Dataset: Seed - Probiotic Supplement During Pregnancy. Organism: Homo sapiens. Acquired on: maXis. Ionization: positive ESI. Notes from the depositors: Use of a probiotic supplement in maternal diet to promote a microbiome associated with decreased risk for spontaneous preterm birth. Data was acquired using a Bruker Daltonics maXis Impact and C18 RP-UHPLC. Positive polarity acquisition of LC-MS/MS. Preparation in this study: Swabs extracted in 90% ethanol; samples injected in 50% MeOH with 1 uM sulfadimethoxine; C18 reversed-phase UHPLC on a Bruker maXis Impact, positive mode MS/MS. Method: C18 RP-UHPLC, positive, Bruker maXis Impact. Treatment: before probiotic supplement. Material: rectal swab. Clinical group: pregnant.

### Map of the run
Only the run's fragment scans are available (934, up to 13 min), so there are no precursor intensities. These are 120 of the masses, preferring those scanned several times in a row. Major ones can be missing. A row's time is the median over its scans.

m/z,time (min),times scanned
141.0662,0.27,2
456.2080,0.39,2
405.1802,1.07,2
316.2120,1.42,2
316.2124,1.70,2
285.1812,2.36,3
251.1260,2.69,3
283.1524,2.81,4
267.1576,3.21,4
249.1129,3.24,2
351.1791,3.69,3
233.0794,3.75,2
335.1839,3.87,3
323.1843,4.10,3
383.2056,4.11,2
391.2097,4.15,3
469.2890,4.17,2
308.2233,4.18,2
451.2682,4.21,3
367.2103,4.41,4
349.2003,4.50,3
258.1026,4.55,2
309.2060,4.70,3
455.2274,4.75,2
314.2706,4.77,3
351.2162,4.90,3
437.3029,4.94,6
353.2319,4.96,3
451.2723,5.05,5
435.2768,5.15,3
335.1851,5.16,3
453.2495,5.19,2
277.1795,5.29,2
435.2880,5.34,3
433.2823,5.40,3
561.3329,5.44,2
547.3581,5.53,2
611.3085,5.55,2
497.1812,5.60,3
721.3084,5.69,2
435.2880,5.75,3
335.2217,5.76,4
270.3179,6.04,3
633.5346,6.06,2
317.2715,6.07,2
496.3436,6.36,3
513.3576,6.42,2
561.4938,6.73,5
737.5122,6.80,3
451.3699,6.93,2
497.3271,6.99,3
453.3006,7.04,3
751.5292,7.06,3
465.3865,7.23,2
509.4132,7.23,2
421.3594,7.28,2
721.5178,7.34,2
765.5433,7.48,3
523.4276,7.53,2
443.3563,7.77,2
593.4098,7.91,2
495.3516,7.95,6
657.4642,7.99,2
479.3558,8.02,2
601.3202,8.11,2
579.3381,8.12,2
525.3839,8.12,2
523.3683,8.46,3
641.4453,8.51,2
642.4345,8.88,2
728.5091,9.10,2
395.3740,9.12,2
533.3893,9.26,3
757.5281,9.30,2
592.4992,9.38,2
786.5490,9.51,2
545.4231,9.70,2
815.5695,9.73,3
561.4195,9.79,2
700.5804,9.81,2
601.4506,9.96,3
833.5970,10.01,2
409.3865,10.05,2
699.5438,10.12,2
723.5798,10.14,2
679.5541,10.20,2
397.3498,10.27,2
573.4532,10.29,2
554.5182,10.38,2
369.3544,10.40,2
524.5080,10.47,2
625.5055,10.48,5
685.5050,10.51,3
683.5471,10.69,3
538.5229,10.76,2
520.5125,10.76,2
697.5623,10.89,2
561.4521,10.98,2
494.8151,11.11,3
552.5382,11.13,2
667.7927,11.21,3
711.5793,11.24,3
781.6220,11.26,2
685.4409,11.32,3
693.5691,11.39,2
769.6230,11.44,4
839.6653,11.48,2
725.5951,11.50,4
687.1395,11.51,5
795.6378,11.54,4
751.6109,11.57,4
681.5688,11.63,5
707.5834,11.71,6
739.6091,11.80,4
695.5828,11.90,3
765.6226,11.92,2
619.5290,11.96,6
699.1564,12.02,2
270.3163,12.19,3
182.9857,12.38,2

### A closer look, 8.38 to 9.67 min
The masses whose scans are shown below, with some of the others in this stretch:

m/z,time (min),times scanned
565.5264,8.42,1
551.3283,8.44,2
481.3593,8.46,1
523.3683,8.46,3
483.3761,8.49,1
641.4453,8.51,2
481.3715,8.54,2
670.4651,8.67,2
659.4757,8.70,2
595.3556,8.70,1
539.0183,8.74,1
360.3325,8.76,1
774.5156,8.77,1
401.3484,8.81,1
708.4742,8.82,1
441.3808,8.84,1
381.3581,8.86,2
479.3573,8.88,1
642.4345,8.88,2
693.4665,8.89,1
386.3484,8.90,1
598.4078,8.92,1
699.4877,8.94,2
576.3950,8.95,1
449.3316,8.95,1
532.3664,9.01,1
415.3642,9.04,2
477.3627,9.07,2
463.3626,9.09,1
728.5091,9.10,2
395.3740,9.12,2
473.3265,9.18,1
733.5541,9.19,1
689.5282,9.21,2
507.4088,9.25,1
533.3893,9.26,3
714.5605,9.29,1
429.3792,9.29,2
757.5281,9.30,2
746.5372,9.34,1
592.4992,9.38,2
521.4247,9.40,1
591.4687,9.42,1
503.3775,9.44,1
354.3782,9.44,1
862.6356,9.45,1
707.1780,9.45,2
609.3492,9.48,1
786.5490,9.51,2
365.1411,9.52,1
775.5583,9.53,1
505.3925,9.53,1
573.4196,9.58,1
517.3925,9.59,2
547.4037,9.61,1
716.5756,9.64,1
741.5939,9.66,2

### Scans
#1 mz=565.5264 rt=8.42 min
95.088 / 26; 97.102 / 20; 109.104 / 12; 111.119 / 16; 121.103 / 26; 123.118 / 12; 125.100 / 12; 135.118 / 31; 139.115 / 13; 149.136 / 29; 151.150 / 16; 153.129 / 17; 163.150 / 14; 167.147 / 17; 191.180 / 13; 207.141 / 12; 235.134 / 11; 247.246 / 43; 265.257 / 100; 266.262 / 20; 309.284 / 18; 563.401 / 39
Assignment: Ion formula C36H69O4+; adduct and structure open. Confidence 1.00.
Peak formulas, by exact mass:
- m/z 309.284 C20H37O2+
- m/z 265.257 C18H33O+
- m/z 247.246 C18H31+
- m/z 207.141 C13H19O2+
- m/z 191.180 C14H23+
- m/z 163.150 C12H19+
- m/z 153.129 C10H17O+
- m/z 151.150 C11H19+
- m/z 135.118 C10H15+
- m/z 123.118 C9H15+
- m/z 121.103 C9H13+
- m/z 111.119 C8H15+
- m/z 109.104 C8H13+
- m/z 97.102 C7H13+

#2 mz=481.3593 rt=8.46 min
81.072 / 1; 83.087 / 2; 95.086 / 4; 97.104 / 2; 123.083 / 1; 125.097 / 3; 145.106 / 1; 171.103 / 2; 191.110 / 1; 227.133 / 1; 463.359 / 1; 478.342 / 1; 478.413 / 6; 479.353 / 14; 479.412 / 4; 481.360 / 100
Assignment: By mass alone: 123.083 C8H11O+, 83.087 C6H11+. Formula: undetermined. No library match.

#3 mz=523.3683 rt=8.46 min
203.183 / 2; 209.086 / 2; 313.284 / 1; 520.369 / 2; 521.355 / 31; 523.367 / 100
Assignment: Best ion formula, uncertain: C28H52NaO7+. This scan alone may not settle the call.

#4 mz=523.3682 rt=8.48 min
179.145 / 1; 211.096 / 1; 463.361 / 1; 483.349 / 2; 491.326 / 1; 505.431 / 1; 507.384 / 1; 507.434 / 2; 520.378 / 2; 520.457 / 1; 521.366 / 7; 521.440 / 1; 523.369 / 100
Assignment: Best ion formula, uncertain: C28H52NaO7+. This scan alone may not settle the call.

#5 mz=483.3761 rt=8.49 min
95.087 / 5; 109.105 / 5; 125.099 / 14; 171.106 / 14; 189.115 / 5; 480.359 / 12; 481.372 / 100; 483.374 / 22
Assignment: By mass alone: 125.099 C8H13O+, 95.087 C7H11+. Formula: undetermined. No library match.

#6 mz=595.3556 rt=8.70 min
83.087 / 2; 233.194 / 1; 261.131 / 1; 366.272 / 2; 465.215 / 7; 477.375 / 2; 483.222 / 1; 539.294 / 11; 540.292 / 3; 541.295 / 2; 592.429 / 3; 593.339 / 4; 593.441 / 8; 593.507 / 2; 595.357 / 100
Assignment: Losses from the precursor: C4H8 to 539.294. By mass alone: 83.087 C6H11+. Formula: undetermined. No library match.

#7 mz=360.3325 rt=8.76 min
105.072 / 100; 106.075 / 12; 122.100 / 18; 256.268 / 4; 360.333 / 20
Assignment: Ion formula C24H42NO+; adduct and structure open. Confidence 1.00. Class: Fatty Acyls.
Peak formulas, by exact mass:
- m/z 360.333 C24H42NO+ precursor
- m/z 256.268 C16H34NO+
- m/z 105.072 C8H9+

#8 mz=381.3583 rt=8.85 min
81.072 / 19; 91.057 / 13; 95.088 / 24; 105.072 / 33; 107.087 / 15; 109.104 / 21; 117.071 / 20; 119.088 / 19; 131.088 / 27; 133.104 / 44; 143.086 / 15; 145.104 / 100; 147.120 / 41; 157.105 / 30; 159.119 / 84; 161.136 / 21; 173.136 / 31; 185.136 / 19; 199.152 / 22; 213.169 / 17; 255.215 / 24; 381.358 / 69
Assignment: Likely formula C28H48O2 ([M+H-2H2O]+, ion C28H45+). Confidence 0.72.
Peak formulas, by exact mass:
- m/z 381.358 C28H45+ precursor
- m/z 255.215 C19H27+
- m/z 159.119 C12H15+
- m/z 145.104 C11H13+
- m/z 143.086 C11H11+
- m/z 131.088 C10H11+
- m/z 119.088 C9H11+
- m/z 117.071 C9H9+
- m/z 107.087 C8H11+
- m/z 105.072 C8H9+
- m/z 95.088 C7H11+
- m/z 91.057 C7H7+
- m/z 81.072 C6H9+

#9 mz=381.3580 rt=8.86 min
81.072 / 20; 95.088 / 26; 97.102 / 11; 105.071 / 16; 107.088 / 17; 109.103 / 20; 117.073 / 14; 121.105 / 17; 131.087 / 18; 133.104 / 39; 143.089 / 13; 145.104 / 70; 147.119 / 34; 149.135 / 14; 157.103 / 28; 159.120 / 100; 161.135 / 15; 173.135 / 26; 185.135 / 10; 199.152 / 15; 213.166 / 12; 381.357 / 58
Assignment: Likely formula C28H48O2 ([M+H-2H2O]+, ion C28H45+). Confidence 0.72.
Peak formulas, by exact mass:
- m/z 381.357 C28H45+ precursor
- m/z 213.166 C16H21+
- m/z 199.152 C15H19+
- m/z 185.135 C14H17+
- m/z 173.135 C13H17+
- m/z 161.135 C12H17+
- m/z 159.120 C12H15+
- m/z 157.103 C12H13+
- m/z 149.135 C11H17+
- m/z 147.119 C11H15+
- m/z 145.104 C11H13+
- m/z 133.104 C10H13+
- m/z 131.087 C10H11+
- m/z 109.103 C8H13+
- m/z 105.071 C8H9+
- m/z 97.102 C7H13+
- m/z 95.088 C7H11+
- m/z 81.072 C6H9+

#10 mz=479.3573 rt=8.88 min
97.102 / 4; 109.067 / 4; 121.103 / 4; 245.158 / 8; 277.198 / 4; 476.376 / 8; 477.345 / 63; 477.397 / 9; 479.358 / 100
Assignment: By mass alone: 121.103 C9H13+, 97.102 C7H13+. Tentative formulas, best first: C29H51O3S+ 0.11. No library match.

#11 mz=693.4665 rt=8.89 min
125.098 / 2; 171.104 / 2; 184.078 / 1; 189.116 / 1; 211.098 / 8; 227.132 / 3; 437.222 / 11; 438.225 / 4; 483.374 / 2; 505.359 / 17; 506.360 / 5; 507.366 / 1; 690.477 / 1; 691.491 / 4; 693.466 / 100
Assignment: Best ion formula, uncertain: C37H66NaO10+.
Peak formulas, by exact mass:
- m/z 693.466 C37H66NaO10+ precursor
- m/z 437.222 C21H34NaO8+
- m/z 171.104 C9H15O3+
- m/z 125.098 C8H13O+

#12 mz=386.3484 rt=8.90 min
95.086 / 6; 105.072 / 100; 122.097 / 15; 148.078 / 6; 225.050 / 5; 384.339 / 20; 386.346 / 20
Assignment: Tentative formulas, best first: C23H48NOS+ 0.13. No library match.

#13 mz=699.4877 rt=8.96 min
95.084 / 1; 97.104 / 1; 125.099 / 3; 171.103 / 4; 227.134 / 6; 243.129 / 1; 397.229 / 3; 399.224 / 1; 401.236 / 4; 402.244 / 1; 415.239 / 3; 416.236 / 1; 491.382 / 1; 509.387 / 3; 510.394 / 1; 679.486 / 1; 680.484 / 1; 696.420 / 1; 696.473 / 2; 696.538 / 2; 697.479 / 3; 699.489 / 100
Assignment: Losses from the precursor: HF to 679.486. By mass alone: 125.099 C8H13O+. Formula: undetermined. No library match.

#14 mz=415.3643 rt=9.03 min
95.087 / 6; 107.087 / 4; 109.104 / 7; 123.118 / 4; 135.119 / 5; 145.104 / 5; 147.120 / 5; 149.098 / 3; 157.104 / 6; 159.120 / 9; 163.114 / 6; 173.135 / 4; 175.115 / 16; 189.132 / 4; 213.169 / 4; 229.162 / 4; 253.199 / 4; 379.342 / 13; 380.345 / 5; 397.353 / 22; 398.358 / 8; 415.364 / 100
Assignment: Best ion formula, uncertain: C28H47O2+. This scan alone may not settle the call. Confidence 0.84.
Peak formulas, by exact mass:
- m/z 415.364 C28H47O2+ precursor
- m/z 397.353 C28H45O+
- m/z 379.342 C28H43+
- m/z 229.162 C16H21O+
- m/z 175.115 C12H15O+
- m/z 173.135 C13H17+
- m/z 163.114 C11H15O+
- m/z 159.120 C12H15+
- m/z 157.104 C12H13+
- m/z 149.098 C10H13O+
- m/z 135.119 C10H15+
- m/z 123.118 C9H15+
- m/z 109.104 C8H13+
- m/z 107.087 C8H11+
- m/z 95.087 C7H11+

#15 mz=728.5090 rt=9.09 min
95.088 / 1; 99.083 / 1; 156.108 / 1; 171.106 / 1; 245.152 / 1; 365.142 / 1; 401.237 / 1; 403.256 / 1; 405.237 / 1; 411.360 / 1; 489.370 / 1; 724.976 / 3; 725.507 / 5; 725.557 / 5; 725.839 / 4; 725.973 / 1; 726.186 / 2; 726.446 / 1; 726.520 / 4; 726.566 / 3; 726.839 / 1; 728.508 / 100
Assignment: By mass alone: 99.083 C6H11O+, 95.088 C7H11+. Formula: undetermined. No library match.

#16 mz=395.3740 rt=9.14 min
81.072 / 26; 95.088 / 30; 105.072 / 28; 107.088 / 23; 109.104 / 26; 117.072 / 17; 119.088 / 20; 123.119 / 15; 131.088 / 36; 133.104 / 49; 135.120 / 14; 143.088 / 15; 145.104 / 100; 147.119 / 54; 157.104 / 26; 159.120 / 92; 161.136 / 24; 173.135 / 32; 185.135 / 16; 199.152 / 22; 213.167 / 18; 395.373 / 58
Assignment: Best ion formula, uncertain: C29H47+. This scan alone may not settle the call. Confidence 0.85.
Candidates, with the chance of each:
- Ikshusterol, CCC(CCC(C)C1CCC2C3C(O)C=C4CC(O)CCC4(C)C3CCC12C)C(C)C as [M+H-2H2O]+: 0.13
- Stigmast-4-ene-3,6-diol, CCC(CCC(C)C1CCC2C3CC(O)C4=CC(O)CCC4(C)C3CCC12C)C(C)C as [M+H-2H2O]+: 0.03
- CCC(CCC(C)C1CCC2C3C=CC4=CC=CCC4(C)C3CCC12C)C(C)C as [M+H]+: 0.03
- other: 0.81
Peak formulas, by exact mass:
- m/z 395.373 C29H47+ precursor
- m/z 213.167 C16H21+
- m/z 199.152 C15H19+
- m/z 185.135 C14H17+
- m/z 173.135 C13H17+
- m/z 159.120 C12H15+
- m/z 147.119 C11H15+
- m/z 145.104 C11H13+
- m/z 143.088 C11H11+
- m/z 135.120 C10H15+
- m/z 133.104 C10H13+
- m/z 131.088 C10H11+
- m/z 123.119 C9H15+
- m/z 119.088 C9H11+
- m/z 117.072 C9H9+
- m/z 109.104 C8H13+
- m/z 107.088 C8H11+
- m/z 105.072 C8H9+
- m/z 95.088 C7H11+
- m/z 81.072 C6H9+

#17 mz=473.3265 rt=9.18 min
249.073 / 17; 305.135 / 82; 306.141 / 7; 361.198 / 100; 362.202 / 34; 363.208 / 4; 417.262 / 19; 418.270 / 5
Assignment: Likely formula C29H45O3P ([M+H]+, ion C29H46O3P+). Confidence 0.76. Class: Benzene and substituted derivatives. This scan alone may not settle the call.
Candidates for C29H45O3P [M+H]+, with the chance of each:
- CC(C)(C)c1ccc(OP(C)(=O)Oc2ccc(C(C)(C)C)cc2C(C)(C)C)c(C(C)(C)C)c1: 0.18
- bis(2,4-ditert-butylphenyl) methyl phosphite, COP(Oc1ccc(C(C)(C)C)cc1C(C)(C)C)Oc1ccc(C(C)(C)C)cc1C(C)(C)C: 0.10
- Cc1cc(C(C)(C)C)c(OP(O)Oc2ccc(C(C)(C)C)cc2C(C)(C)C)c(C(C)(C)C)c1: 0.08
- other: 0.64
Peak formulas, by exact mass:
- m/z 417.262 C25H38O3P+
- m/z 361.198 C21H30O3P+
- m/z 305.135 C17H22O3P+

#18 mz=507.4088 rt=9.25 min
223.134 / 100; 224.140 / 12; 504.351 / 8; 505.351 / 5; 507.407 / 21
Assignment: Likely formula C29H56O5 ([M+Na]+, ion C29H56NaO5+). Confidence 0.84.

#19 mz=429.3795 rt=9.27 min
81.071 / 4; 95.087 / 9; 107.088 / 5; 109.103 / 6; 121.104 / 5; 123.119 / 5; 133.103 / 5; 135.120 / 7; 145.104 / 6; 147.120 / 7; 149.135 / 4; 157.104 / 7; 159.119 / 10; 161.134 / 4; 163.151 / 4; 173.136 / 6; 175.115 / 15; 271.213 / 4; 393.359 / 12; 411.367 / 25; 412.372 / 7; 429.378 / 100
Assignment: [M+H]+ of C29H48O2; a weak lead is CCC(CCC(C)C1CCC2C3C(=O)C=C4CC(O)CCC4(C)C3CCC12C)C(C)C or something close to it. Confidence 0.51.
Candidates for C29H48O2 [M+H]+, with the chance of each:
- CCC(CCC(C)C1CCC2C3C(=O)C=C4CC(O)CCC4(C)C3CCC12C)C(C)C: 0.24
- 6alpha-hydroxystigmast-4-en-3-one, CCC(CCC(C)C1CCC2C3CC(O)C4=CC(=O)CCC4(C)C3CCC12C)C(C)C: 0.10
- CCC(CCC(C)C1CCC2C3C(C=O)=C4CC(O)CCC4(C)C3CCC12C)C(C)C: 0.05
- other: 0.61
Peak formulas, by exact mass:
- m/z 429.378 C29H49O2+ precursor
- m/z 411.367 C29H47O+
- m/z 175.115 C12H15O+
- m/z 173.136 C13H17+
- m/z 163.151 C12H19+
- m/z 161.134 C12H17+
- m/z 159.119 C12H15+
- m/z 157.104 C12H13+
- m/z 149.135 C11H17+
- m/z 147.120 C11H15+
- m/z 145.104 C11H13+
- m/z 133.103 C10H13+
- m/z 123.119 C9H15+
- m/z 121.104 C9H13+
- m/z 109.103 C8H13+
- m/z 107.088 C8H11+
- m/z 95.087 C7H11+
- m/z 81.071 C6H9+

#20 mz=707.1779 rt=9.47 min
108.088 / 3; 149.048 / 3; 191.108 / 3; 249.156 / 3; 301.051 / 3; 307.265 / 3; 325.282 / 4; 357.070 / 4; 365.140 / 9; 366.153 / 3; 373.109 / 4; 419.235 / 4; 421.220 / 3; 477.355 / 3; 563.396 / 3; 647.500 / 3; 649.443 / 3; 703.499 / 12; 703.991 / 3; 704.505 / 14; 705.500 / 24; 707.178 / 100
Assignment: Likely siloxane background ion. This scan alone may not settle the call. Confidence 0.93.

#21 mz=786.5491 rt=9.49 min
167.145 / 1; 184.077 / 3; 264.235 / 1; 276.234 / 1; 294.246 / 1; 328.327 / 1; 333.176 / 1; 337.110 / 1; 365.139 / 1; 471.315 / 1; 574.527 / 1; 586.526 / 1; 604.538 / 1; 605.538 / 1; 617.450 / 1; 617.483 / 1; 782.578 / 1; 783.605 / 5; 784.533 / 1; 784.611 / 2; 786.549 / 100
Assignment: Best ion formula, uncertain: C44H78NNaO7P+. Another ion of the same compound would help confirm this.

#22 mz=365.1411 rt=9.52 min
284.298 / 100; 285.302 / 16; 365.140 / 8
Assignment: Best ion formula, uncertain: C22H21O5+. May be an in-source fragment. Much of the strong signal is not assigned to this ion.

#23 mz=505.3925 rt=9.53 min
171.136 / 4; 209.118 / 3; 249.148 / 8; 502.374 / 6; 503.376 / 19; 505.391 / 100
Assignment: Best ion formula, uncertain: C31H53O5+.

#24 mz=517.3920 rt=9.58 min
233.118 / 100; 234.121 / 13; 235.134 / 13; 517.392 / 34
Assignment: Likely formula C30H54O5 ([M+Na]+, ion C30H54NaO5+). This scan alone may not settle the call. Confidence 0.76.

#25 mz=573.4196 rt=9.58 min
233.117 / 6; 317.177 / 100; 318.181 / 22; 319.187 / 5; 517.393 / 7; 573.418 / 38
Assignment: Likely formula C33H58O6 ([M+Na]+, ion C33H58NaO6+). Confidence 0.90.
Peak formulas, by exact mass:
- m/z 573.418 C33H58NaO6+ precursor
- m/z 319.187 C17H28NaO4+
- m/z 317.177 C17H26NaO4+

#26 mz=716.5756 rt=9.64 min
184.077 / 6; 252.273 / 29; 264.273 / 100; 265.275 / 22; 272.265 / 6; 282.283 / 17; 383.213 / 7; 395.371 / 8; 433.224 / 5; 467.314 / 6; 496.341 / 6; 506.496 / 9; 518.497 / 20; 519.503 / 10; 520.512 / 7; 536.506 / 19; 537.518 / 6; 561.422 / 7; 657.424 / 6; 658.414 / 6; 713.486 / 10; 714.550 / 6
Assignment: Likely formula C40H77NO9 ([M+H]+, ion C40H78NO9+). Confidence 0.94.
Peak formulas, by exact mass:
- m/z 536.506 C34H66NO3+
- m/z 520.512 C34H66NO2+
- m/z 518.497 C34H64NO2+
- m/z 506.496 C33H64NO2+
- m/z 282.283 C18H36NO+
- m/z 264.273 C18H34N+
- m/z 252.273 C17H34N+
- m/z 184.077 C12H10NO+

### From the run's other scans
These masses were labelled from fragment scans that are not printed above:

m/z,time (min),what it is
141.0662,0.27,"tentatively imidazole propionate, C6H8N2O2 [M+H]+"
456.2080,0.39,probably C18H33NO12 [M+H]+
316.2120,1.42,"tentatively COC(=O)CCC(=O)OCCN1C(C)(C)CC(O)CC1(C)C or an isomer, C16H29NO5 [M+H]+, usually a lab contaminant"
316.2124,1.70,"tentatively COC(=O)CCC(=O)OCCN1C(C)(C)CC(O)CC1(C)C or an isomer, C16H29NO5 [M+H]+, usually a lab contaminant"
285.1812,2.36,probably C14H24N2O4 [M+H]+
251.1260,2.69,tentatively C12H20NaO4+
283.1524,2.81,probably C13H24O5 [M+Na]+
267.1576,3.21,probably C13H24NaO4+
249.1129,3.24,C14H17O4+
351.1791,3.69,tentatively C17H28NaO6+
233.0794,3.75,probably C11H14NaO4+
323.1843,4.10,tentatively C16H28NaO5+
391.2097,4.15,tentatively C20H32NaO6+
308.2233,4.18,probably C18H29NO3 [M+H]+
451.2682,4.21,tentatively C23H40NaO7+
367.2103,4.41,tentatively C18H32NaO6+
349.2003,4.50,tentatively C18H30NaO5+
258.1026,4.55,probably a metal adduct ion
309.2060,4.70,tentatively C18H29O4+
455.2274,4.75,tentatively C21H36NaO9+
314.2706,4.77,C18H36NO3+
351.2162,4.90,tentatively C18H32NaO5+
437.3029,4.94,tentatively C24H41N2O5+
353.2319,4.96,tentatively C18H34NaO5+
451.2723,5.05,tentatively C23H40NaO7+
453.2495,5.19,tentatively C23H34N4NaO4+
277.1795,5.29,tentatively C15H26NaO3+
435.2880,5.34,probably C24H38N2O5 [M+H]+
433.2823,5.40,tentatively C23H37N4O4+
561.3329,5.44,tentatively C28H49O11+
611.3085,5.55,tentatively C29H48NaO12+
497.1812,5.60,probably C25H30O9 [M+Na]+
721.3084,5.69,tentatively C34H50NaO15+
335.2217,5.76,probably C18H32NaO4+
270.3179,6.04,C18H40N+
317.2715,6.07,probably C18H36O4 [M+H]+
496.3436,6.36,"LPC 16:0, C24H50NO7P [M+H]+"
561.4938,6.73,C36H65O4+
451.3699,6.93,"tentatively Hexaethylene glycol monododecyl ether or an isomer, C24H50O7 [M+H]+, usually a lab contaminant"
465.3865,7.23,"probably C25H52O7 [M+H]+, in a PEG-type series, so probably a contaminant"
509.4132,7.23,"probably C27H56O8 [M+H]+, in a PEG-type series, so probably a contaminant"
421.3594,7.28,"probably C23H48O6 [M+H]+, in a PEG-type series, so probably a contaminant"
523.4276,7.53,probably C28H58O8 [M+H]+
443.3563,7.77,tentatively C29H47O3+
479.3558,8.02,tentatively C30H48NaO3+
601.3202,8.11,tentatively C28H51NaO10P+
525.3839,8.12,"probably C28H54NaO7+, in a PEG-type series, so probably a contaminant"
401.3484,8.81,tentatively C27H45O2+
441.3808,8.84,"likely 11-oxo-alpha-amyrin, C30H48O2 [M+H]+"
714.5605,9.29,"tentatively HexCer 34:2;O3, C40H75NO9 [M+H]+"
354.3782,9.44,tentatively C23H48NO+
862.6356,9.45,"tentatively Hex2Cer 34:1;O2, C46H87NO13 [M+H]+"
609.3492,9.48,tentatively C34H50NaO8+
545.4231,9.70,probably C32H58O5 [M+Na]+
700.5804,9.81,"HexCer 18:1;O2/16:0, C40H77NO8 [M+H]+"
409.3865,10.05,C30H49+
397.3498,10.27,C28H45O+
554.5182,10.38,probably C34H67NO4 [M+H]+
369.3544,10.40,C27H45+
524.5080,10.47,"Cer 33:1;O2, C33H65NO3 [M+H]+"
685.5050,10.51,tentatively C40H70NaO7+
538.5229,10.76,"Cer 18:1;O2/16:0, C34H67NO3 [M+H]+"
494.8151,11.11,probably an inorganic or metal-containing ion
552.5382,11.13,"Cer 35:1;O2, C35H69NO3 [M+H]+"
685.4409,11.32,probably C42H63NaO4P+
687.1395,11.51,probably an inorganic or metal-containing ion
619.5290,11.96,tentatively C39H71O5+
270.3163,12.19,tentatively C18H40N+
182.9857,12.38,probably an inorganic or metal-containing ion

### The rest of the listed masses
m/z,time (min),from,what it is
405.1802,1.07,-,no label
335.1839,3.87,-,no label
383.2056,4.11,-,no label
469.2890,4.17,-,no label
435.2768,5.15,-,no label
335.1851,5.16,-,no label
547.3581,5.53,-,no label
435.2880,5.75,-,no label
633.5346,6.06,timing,probably [2M+H]+ of the molecule that gives 317.2715 (C18H36O4)
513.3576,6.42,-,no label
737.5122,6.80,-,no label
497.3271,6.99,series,"likely a PEG-type polymer or detergent, in a series 44.026 Da apart in neutral mass"
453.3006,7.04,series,"likely a PEG-type polymer or detergent, in a series 44.026 Da apart in neutral mass"
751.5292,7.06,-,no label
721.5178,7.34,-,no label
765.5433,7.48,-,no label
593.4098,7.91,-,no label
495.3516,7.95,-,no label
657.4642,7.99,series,"likely a PEG-type polymer or detergent, in a series 44.026 Da apart in neutral mass"
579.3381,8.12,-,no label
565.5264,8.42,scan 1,C36H69O4+
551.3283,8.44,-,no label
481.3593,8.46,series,"likely a PEG-type polymer or detergent, in a series 44.026 Da apart in neutral mass"
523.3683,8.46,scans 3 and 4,tentatively C28H52NaO7+
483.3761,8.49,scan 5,no label
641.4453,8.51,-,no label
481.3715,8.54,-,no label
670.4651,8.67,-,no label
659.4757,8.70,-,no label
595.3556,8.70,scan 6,no label
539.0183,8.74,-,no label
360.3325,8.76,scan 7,C24H42NO+
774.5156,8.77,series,"likely a PEG-type polymer or detergent, in a series 44.026 Da apart in neutral mass"
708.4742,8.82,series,"likely a PEG-type polymer or detergent, in a series 44.026 Da apart in neutral mass"
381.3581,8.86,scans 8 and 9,probably C28H48O2 [M+H-2H2O]+
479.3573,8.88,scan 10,no label
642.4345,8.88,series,"likely a PEG-type polymer or detergent, in a series 44.026 Da apart in neutral mass"
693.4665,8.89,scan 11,tentatively C37H66NaO10+
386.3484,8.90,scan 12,no label
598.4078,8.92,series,"likely a PEG-type polymer or detergent, in a series 44.026 Da apart in neutral mass"
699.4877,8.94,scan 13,no label
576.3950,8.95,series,"likely a PEG-type polymer or detergent, in a series 44.026 Da apart in neutral mass"
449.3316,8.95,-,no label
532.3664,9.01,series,"likely a PEG-type polymer or detergent, in a series 44.026 Da apart in neutral mass"
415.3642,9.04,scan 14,tentatively C28H47O2+
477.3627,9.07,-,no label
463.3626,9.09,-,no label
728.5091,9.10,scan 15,no label
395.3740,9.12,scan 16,tentatively C29H47+
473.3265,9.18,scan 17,probably C29H45O3P [M+H]+
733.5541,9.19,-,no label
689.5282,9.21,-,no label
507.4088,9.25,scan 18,probably C29H56O5 [M+Na]+
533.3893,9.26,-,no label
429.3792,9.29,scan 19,"tentatively CCC(CCC(C)C1CCC2C3C(=O)C=C4CC(O)CCC4(C)C3CCC12C)C(C)C or an isomer, C29H48O2 [M+H]+"
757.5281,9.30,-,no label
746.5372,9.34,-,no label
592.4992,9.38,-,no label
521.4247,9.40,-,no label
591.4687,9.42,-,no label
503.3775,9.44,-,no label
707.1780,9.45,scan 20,probably a siloxane background ion
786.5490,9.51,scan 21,tentatively C44H78NNaO7P+
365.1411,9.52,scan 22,tentatively C22H21O5+ (the spectrum may be mixed)
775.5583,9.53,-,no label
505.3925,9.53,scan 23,tentatively C31H53O5+
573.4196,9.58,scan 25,probably C33H58O6 [M+Na]+
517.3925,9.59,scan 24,probably C30H54O5 [M+Na]+
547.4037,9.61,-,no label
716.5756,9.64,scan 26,probably C40H77NO9 [M+H]+
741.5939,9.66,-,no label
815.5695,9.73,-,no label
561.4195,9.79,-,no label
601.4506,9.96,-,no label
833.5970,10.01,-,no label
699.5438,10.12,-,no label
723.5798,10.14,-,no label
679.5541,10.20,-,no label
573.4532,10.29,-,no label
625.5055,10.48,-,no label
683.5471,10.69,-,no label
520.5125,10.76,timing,probably [M+H-H2O]+ of the molecule that gives 538.5229 (Cer 18:1;O2/16:0)
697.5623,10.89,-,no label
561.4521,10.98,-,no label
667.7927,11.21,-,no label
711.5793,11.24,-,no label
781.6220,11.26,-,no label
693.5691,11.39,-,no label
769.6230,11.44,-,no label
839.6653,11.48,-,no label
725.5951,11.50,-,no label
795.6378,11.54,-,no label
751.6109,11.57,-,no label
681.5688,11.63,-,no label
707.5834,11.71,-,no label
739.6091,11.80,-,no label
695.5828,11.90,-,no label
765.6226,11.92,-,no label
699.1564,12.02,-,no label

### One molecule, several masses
- At 6.07 min, 2 masses probably come from one molecule, C18H36O4: 317.2715 [M+H]+ and 633.5346 [2M+H]+.
- At 10.76 min, 2 masses probably come from one molecule, Cer 18:1;O2/16:0 (C34H67NO3): 538.5229 [M+H]+ and 520.5125 [M+H-H2O]+.